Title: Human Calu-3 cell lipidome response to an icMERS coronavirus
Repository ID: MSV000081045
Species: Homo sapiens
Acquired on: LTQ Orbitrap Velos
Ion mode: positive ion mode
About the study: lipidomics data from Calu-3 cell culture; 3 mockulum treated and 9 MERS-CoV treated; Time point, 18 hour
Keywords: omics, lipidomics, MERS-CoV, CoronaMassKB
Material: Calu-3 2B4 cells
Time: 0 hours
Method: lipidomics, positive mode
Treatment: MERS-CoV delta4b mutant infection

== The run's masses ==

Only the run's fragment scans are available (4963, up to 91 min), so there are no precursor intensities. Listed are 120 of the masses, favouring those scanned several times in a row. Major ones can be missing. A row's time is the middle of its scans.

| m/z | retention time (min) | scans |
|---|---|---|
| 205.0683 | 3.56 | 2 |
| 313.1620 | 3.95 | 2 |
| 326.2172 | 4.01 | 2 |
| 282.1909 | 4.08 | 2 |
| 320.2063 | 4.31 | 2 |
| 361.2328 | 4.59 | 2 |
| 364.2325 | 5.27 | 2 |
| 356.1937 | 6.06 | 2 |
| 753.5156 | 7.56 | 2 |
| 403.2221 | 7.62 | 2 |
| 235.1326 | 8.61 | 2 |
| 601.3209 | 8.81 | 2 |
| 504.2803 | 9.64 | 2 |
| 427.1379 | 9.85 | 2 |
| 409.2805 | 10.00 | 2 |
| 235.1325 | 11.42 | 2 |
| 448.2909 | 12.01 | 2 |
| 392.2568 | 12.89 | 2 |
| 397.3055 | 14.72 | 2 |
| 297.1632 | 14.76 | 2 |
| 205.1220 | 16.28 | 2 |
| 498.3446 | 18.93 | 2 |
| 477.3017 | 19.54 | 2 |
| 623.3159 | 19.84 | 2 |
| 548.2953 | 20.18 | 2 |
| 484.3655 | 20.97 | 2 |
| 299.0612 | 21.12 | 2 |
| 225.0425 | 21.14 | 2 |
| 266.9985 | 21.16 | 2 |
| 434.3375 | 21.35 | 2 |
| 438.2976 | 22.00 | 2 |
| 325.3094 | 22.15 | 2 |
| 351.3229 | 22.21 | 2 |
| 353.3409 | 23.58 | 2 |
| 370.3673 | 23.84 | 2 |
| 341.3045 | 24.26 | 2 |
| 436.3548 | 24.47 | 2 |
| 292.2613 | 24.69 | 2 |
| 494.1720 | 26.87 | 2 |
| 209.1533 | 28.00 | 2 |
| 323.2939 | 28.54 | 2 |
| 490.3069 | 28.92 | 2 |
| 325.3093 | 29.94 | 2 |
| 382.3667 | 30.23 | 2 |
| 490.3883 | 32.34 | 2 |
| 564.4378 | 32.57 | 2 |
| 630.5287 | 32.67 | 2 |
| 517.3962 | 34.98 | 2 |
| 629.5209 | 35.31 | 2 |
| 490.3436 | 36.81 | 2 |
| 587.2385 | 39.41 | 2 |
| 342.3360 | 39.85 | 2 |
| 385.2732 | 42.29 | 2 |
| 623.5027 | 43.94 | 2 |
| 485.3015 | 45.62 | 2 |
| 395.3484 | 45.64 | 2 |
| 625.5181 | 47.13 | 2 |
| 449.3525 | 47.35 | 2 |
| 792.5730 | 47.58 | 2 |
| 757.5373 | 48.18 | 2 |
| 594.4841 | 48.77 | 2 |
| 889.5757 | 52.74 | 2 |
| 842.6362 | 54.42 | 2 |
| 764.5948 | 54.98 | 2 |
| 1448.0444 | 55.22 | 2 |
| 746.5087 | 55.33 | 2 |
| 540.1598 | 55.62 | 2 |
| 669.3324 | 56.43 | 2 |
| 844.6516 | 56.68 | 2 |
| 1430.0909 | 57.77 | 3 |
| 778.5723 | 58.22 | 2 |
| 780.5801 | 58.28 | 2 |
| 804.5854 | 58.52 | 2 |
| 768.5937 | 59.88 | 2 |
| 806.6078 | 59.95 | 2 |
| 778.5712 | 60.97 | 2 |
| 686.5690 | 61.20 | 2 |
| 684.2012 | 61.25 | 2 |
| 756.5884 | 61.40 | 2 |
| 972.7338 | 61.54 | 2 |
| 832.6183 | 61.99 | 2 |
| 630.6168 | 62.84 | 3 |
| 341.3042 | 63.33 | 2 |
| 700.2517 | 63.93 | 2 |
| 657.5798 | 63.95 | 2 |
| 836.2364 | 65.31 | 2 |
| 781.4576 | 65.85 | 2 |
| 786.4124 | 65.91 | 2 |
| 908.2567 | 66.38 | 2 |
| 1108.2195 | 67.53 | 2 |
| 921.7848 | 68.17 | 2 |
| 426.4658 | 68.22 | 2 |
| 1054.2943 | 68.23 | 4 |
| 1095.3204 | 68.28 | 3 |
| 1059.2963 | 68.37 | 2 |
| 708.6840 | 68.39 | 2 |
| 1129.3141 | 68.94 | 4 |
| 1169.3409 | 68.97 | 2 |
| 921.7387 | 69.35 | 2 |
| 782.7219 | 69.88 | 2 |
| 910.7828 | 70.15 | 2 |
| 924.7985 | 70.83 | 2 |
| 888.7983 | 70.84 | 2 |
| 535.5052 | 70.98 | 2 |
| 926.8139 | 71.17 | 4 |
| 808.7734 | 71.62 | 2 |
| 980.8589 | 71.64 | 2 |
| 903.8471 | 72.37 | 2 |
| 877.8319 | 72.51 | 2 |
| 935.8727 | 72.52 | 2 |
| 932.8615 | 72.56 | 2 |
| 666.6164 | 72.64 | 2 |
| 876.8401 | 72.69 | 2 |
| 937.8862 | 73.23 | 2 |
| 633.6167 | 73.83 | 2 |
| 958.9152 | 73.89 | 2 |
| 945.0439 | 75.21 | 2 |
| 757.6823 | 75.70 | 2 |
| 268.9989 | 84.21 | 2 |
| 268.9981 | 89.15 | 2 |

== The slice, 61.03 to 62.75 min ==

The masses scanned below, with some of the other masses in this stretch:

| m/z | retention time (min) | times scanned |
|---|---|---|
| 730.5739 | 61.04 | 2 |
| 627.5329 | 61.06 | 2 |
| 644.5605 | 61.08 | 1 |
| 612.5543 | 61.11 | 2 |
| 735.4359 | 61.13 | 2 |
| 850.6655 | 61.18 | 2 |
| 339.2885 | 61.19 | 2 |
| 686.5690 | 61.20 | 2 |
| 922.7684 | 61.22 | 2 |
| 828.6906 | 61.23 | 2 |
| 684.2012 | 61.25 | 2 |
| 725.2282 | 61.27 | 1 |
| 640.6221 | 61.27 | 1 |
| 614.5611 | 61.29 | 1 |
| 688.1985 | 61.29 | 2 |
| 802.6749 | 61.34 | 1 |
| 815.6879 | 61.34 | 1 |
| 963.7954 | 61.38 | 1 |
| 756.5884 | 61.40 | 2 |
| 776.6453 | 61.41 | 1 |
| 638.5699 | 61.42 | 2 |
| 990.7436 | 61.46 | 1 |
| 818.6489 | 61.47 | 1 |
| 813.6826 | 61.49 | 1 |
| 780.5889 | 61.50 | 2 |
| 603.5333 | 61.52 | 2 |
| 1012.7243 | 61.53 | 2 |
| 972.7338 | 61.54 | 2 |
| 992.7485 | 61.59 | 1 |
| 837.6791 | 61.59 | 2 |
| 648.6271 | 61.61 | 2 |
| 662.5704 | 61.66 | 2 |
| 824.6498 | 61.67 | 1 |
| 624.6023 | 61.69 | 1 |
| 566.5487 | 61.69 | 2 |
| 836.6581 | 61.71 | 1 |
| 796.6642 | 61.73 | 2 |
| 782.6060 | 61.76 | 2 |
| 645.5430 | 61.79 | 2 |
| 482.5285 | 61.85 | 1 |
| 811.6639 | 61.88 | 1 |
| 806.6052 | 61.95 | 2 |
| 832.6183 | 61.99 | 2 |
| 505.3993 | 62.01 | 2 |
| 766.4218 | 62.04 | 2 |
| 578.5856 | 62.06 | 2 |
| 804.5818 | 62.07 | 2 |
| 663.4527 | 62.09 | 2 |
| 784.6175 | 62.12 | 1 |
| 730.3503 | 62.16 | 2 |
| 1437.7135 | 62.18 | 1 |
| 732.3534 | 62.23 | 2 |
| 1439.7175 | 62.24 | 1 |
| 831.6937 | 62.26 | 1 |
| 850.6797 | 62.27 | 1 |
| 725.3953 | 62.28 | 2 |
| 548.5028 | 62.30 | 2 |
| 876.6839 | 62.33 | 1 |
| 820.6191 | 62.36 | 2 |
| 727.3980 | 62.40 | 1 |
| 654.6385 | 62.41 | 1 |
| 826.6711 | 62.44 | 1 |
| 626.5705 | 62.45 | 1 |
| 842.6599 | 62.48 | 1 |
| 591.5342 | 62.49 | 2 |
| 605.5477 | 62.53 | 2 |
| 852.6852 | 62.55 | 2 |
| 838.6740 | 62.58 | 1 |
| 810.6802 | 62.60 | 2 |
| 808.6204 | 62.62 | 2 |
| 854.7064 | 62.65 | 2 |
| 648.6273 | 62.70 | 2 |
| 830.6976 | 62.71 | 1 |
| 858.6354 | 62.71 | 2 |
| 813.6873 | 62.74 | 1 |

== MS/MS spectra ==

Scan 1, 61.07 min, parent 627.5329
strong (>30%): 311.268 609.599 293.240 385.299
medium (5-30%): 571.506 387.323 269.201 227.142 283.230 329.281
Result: Composition C41H71O4+; not identified further. A better scan would help confirm this. Some main peaks are unassigned, so the spectrum may be mixed.

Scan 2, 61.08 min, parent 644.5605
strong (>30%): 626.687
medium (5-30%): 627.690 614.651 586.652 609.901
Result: Tentative composition C41H74NO4+. This ion alone may not settle the call. Some main peaks are unassigned, so the spectrum may be mixed.

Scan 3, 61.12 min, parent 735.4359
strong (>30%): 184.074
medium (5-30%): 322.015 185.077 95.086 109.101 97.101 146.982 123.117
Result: Low-mass fragments fit 123.117 C9H15+, 109.101 C8H13+, 97.101 C7H13+, 95.086 C7H11+.

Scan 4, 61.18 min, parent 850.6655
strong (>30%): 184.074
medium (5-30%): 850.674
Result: Probably PC O-42:5, C50H92NO7P, as [M+H]+.
Assigned peaks:
m/z 850.674 C50H93NO7P+ precursor
m/z 184.074 C5H15NO4P+

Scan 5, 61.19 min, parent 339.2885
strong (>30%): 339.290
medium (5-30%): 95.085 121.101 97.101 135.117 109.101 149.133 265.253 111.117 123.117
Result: C21H39O3+; most likely C21H40O4 as [M+H-H2O]+. No structure assigned.
Assigned peaks:
m/z 339.290 C21H39O3+ precursor
m/z 265.253 C18H33O+ (loss of C3H6O2)
m/z 149.133 C11H17+
m/z 135.117 C10H15+
m/z 123.117 C9H15+
m/z 121.101 C9H13+
m/z 111.117 C8H15+
m/z 109.101 C8H13+
m/z 97.101 C7H13+
m/z 95.085 C7H11+

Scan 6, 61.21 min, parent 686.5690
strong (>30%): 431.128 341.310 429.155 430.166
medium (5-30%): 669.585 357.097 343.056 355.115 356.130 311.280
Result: Composition C43H76NO5+; not identified further. A better scan would help confirm this. Some main peaks are unassigned, so the spectrum may be mixed.

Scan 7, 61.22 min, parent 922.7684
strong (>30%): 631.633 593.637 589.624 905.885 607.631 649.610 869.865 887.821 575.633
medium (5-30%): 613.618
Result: Composition C55H104NO9+; not identified further. A better scan would help confirm this.

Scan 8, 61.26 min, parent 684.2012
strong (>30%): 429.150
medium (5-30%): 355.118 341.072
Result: Reads as siloxane background ion. A better scan would help confirm this.

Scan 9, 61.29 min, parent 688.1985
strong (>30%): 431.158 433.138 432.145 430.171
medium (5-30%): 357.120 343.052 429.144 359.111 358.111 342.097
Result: Ranked ion formulas (unconfirmed): C34H35NNaO13+ 0.15.

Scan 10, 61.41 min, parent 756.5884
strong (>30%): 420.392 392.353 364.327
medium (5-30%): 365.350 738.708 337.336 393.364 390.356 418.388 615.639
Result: Tentative composition C43H83NO7P+. A better scan would help confirm this.

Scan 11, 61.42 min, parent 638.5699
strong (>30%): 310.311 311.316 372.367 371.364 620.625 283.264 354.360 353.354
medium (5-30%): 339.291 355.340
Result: Tentative composition C39H76NO5+.

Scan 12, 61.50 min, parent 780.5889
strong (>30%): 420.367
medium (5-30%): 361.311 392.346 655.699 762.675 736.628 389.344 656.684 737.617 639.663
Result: Tentative composition C45H83NO7P+. A better scan would help confirm this.

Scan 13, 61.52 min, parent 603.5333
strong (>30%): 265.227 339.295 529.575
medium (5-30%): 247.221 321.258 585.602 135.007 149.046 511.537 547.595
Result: Tentative composition C39H71O4+. Some main peaks are unassigned, so the spectrum may be mixed.

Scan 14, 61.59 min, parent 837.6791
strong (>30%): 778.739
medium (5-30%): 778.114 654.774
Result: Composition C47H95N2NaO6P+; not identified further. A better scan would help confirm this. Some main peaks are unassigned, so the spectrum may be mixed.

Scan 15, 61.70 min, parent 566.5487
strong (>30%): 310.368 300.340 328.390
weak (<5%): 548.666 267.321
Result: Composition C36H72NO3+; not identified further. A better scan would help confirm this. Some main peaks are unassigned, so the spectrum may be mixed.

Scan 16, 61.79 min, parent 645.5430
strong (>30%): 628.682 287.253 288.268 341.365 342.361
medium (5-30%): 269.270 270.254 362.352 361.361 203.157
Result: Tentative composition C41H73O5+. A better scan would help confirm this. Some main peaks are unassigned, so the spectrum may be mixed.

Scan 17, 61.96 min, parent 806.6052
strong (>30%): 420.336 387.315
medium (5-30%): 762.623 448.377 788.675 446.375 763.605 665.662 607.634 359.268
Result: Tentative composition C47H85NO7P+. A better scan would help confirm this.
Assigned peaks:
m/z 763.605 C46H84O6P+ (loss of HNCO)
m/z 448.377 C28H50NO3+
m/z 446.375 C25H53NO3P+
m/z 387.315 C25H41NO2+•

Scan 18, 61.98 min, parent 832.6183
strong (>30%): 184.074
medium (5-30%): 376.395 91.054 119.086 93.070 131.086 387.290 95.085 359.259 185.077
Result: Tentative composition C49H87NO7P+.
Assigned peaks:
m/z 387.290 C25H39O3+
m/z 376.395 C26H50N+
m/z 359.259 C23H35O3+
m/z 184.074 C5H15NO4P+
m/z 131.086 C10H11+
m/z 119.086 C9H11+
m/z 95.085 C7H11+
m/z 93.070 C7H9+
m/z 91.054 C7H7+

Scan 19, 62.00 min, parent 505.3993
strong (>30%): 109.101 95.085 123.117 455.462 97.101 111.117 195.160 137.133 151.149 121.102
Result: Tentative composition C30H53N2O4+. A better scan would help confirm this.
Assigned peaks:
m/z 151.149 C11H19+
m/z 137.133 C10H17+
m/z 123.117 C9H15+
m/z 121.102 C9H13+
m/z 111.117 C8H15+
m/z 109.101 C8H13+
m/z 97.101 C7H13+
m/z 95.085 C7H11+

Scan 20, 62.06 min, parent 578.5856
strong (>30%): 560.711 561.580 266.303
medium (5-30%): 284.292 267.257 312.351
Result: Tentative composition C38H76NO2+. Some main peaks are unassigned, so the spectrum may be mixed.

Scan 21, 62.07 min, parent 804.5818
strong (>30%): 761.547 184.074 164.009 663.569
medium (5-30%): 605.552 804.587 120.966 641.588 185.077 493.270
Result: Tentative composition C45H84NNaO7P+.
Assigned peaks:
m/z 804.587 C45H84NNaO7P+ precursor
m/z 761.547 C43H79NaO7P+ (loss of C2H5N)
m/z 663.569 C43H76NaO3+
m/z 641.588 C43H77O3+
m/z 605.552 C39H73O4+
m/z 493.270 C25H43NaO6P+
m/z 164.009 C2H8NNaO4P+

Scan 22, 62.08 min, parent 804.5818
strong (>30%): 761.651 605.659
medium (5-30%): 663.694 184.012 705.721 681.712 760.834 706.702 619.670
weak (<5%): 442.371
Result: Tentative composition C45H84NNaO7P+. A better scan would help confirm this. Some main peaks are unassigned, so the spectrum may be mixed.

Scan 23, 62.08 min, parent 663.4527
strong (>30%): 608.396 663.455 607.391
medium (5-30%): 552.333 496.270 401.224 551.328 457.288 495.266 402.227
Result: Tentative composition C42H64O4P+.

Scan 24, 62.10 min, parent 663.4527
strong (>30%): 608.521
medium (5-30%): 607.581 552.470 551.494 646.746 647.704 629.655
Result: Tentative composition C42H64O4P+. A better scan would help confirm this. Some main peaks are unassigned, so the spectrum may be mixed.

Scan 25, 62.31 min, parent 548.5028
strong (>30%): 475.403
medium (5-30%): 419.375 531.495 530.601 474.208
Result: Tentative composition C35H66NO3+. A better scan would help confirm this.

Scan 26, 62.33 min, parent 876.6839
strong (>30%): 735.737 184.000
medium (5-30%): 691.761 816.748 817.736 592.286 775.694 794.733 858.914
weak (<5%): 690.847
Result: Tentative composition C52H95NO7P+. A better scan would help confirm this. Some main peaks are unassigned, so the spectrum may be mixed.

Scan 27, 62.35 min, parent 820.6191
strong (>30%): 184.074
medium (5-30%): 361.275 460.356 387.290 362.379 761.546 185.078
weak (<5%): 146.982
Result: C48H87NO7P+; most likely C48H86NO7P as [M+H]+. No structure assigned.
Assigned peaks:
m/z 761.546 C45H78O7P+ (loss of C3H9N)
m/z 460.356 C25H51NO4P+
m/z 387.290 C25H39O3+
m/z 362.379 C25H48N+
m/z 361.275 C23H37O3+
m/z 184.074 C5H15NO4P+

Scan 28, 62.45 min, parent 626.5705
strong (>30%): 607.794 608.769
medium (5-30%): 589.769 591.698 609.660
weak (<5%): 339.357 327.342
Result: Tentative composition C38H76NO5+. A better scan would help confirm this.

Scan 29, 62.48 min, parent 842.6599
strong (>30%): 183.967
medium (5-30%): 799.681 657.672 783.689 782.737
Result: Tentative composition C48H93NO8P+. A better scan would help confirm this. Some main peaks are unassigned, so the spectrum may be mixed.

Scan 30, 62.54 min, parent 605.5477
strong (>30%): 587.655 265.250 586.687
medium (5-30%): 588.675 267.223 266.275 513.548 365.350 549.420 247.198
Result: Composition C39H73O4+; not identified further. A better scan would help confirm this.

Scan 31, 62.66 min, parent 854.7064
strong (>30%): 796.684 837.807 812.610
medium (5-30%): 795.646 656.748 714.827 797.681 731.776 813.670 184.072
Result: Tentative composition C47H98N3NaO6P+. This ion alone may not settle the call.

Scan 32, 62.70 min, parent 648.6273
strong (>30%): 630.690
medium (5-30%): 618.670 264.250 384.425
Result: Composition C42H82NO3+; not identified further. A better scan would help confirm this. Some main peaks are unassigned, so the spectrum may be mixed.

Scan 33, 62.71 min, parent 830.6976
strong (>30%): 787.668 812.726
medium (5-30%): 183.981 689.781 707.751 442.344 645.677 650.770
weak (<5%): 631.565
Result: Tentative composition C48H97NO7P+. A better scan would help confirm this. Some main peaks are unassigned, so the spectrum may be mixed.

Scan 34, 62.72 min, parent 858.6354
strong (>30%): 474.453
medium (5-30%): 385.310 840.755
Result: Composition C51H89NO7P+; not identified further. Class: Glycerophospholipids. A better scan would help confirm this.
Assigned peaks:
m/z 474.453 C28H60NO4+
m/z 385.310 C26H41O2+

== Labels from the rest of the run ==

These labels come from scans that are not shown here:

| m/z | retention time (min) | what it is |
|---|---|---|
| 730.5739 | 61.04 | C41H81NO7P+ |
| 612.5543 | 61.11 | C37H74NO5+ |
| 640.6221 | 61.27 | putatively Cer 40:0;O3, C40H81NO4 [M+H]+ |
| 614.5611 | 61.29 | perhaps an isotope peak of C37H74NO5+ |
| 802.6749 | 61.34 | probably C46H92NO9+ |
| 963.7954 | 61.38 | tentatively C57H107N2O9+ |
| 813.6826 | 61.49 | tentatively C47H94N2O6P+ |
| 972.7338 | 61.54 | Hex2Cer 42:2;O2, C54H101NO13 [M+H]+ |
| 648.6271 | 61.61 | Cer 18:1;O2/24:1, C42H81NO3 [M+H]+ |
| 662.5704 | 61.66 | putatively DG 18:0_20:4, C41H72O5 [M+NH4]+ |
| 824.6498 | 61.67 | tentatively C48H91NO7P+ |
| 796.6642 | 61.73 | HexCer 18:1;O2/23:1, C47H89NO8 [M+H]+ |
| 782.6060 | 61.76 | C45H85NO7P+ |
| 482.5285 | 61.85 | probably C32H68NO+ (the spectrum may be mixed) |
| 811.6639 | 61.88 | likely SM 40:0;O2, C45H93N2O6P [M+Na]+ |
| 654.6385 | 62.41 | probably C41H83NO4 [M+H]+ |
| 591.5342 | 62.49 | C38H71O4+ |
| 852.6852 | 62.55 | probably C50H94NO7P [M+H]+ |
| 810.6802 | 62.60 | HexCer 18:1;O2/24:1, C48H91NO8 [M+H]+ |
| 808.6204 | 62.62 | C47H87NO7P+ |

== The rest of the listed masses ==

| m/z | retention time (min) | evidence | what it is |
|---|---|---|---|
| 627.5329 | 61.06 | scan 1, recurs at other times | probably C41H71O4+ (the spectrum may be mixed) (perhaps background, or a peak's tail) |
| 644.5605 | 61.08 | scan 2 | tentatively C41H74NO4+ (the spectrum may be mixed) |
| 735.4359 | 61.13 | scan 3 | unknown |
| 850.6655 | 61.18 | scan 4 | likely PC O-42:5, C50H92NO7P [M+H]+ |
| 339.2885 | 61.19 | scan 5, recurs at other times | probably C21H40O4 [M+H-H2O]+ (perhaps background, or a peak's tail) |
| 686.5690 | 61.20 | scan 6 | probably C43H76NO5+ (the spectrum may be mixed) |
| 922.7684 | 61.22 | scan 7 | probably C55H104NO9+ |
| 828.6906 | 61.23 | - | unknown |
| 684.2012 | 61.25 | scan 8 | probably a siloxane background ion |
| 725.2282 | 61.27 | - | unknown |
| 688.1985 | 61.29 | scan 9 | unknown |
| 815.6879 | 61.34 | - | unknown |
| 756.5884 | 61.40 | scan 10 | tentatively C43H83NO7P+ |
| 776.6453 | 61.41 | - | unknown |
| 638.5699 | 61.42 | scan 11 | tentatively C39H76NO5+ |
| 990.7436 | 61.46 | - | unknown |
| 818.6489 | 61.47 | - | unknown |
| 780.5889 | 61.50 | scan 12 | tentatively C45H83NO7P+ |
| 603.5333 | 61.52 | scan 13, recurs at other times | tentatively C39H71O4+ (the spectrum may be mixed) (perhaps background, or a peak's tail) |
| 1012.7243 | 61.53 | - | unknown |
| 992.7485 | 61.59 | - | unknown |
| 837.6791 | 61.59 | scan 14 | probably C47H95N2NaO6P+ (the spectrum may be mixed) |
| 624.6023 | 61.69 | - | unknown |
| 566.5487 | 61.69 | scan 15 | probably C36H72NO3+ (the spectrum may be mixed) |
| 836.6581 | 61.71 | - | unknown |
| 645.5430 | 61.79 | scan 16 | tentatively C41H73O5+ (the spectrum may be mixed) |
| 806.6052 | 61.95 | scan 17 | tentatively C47H85NO7P+ |
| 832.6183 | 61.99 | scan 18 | tentatively C49H87NO7P+ |
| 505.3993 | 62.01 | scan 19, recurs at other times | tentatively C30H53N2O4+ (perhaps background, or a peak's tail) |
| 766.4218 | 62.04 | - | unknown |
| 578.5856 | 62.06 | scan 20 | tentatively C38H76NO2+ (the spectrum may be mixed) |
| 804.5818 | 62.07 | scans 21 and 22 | tentatively C45H84NNaO7P+ |
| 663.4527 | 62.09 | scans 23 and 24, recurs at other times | tentatively C42H64O4P+ (perhaps background, or a peak's tail) |
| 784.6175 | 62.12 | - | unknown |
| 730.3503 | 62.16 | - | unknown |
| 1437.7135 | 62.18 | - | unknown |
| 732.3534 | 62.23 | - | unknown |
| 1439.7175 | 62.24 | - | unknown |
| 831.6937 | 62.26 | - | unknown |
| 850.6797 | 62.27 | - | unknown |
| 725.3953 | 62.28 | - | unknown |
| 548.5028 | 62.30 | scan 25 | tentatively C35H66NO3+ |
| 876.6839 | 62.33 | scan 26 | tentatively C52H95NO7P+ (the spectrum may be mixed) |
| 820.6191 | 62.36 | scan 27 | probably C48H86NO7P [M+H]+ |
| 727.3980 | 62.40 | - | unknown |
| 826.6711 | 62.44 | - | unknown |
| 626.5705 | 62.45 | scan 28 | tentatively C38H76NO5+ |
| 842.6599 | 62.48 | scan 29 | tentatively C48H93NO8P+ (the spectrum may be mixed) |
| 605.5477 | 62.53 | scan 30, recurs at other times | probably C39H73O4+ (perhaps background, or a peak's tail) |
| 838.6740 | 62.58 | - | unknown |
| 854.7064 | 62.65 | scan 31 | tentatively C47H98N3NaO6P+ |
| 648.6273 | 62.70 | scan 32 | probably C42H82NO3+ (the spectrum may be mixed) |
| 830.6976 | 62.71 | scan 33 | tentatively C48H97NO7P+ (the spectrum may be mixed) |
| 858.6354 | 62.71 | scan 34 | probably C51H89NO7P+ |
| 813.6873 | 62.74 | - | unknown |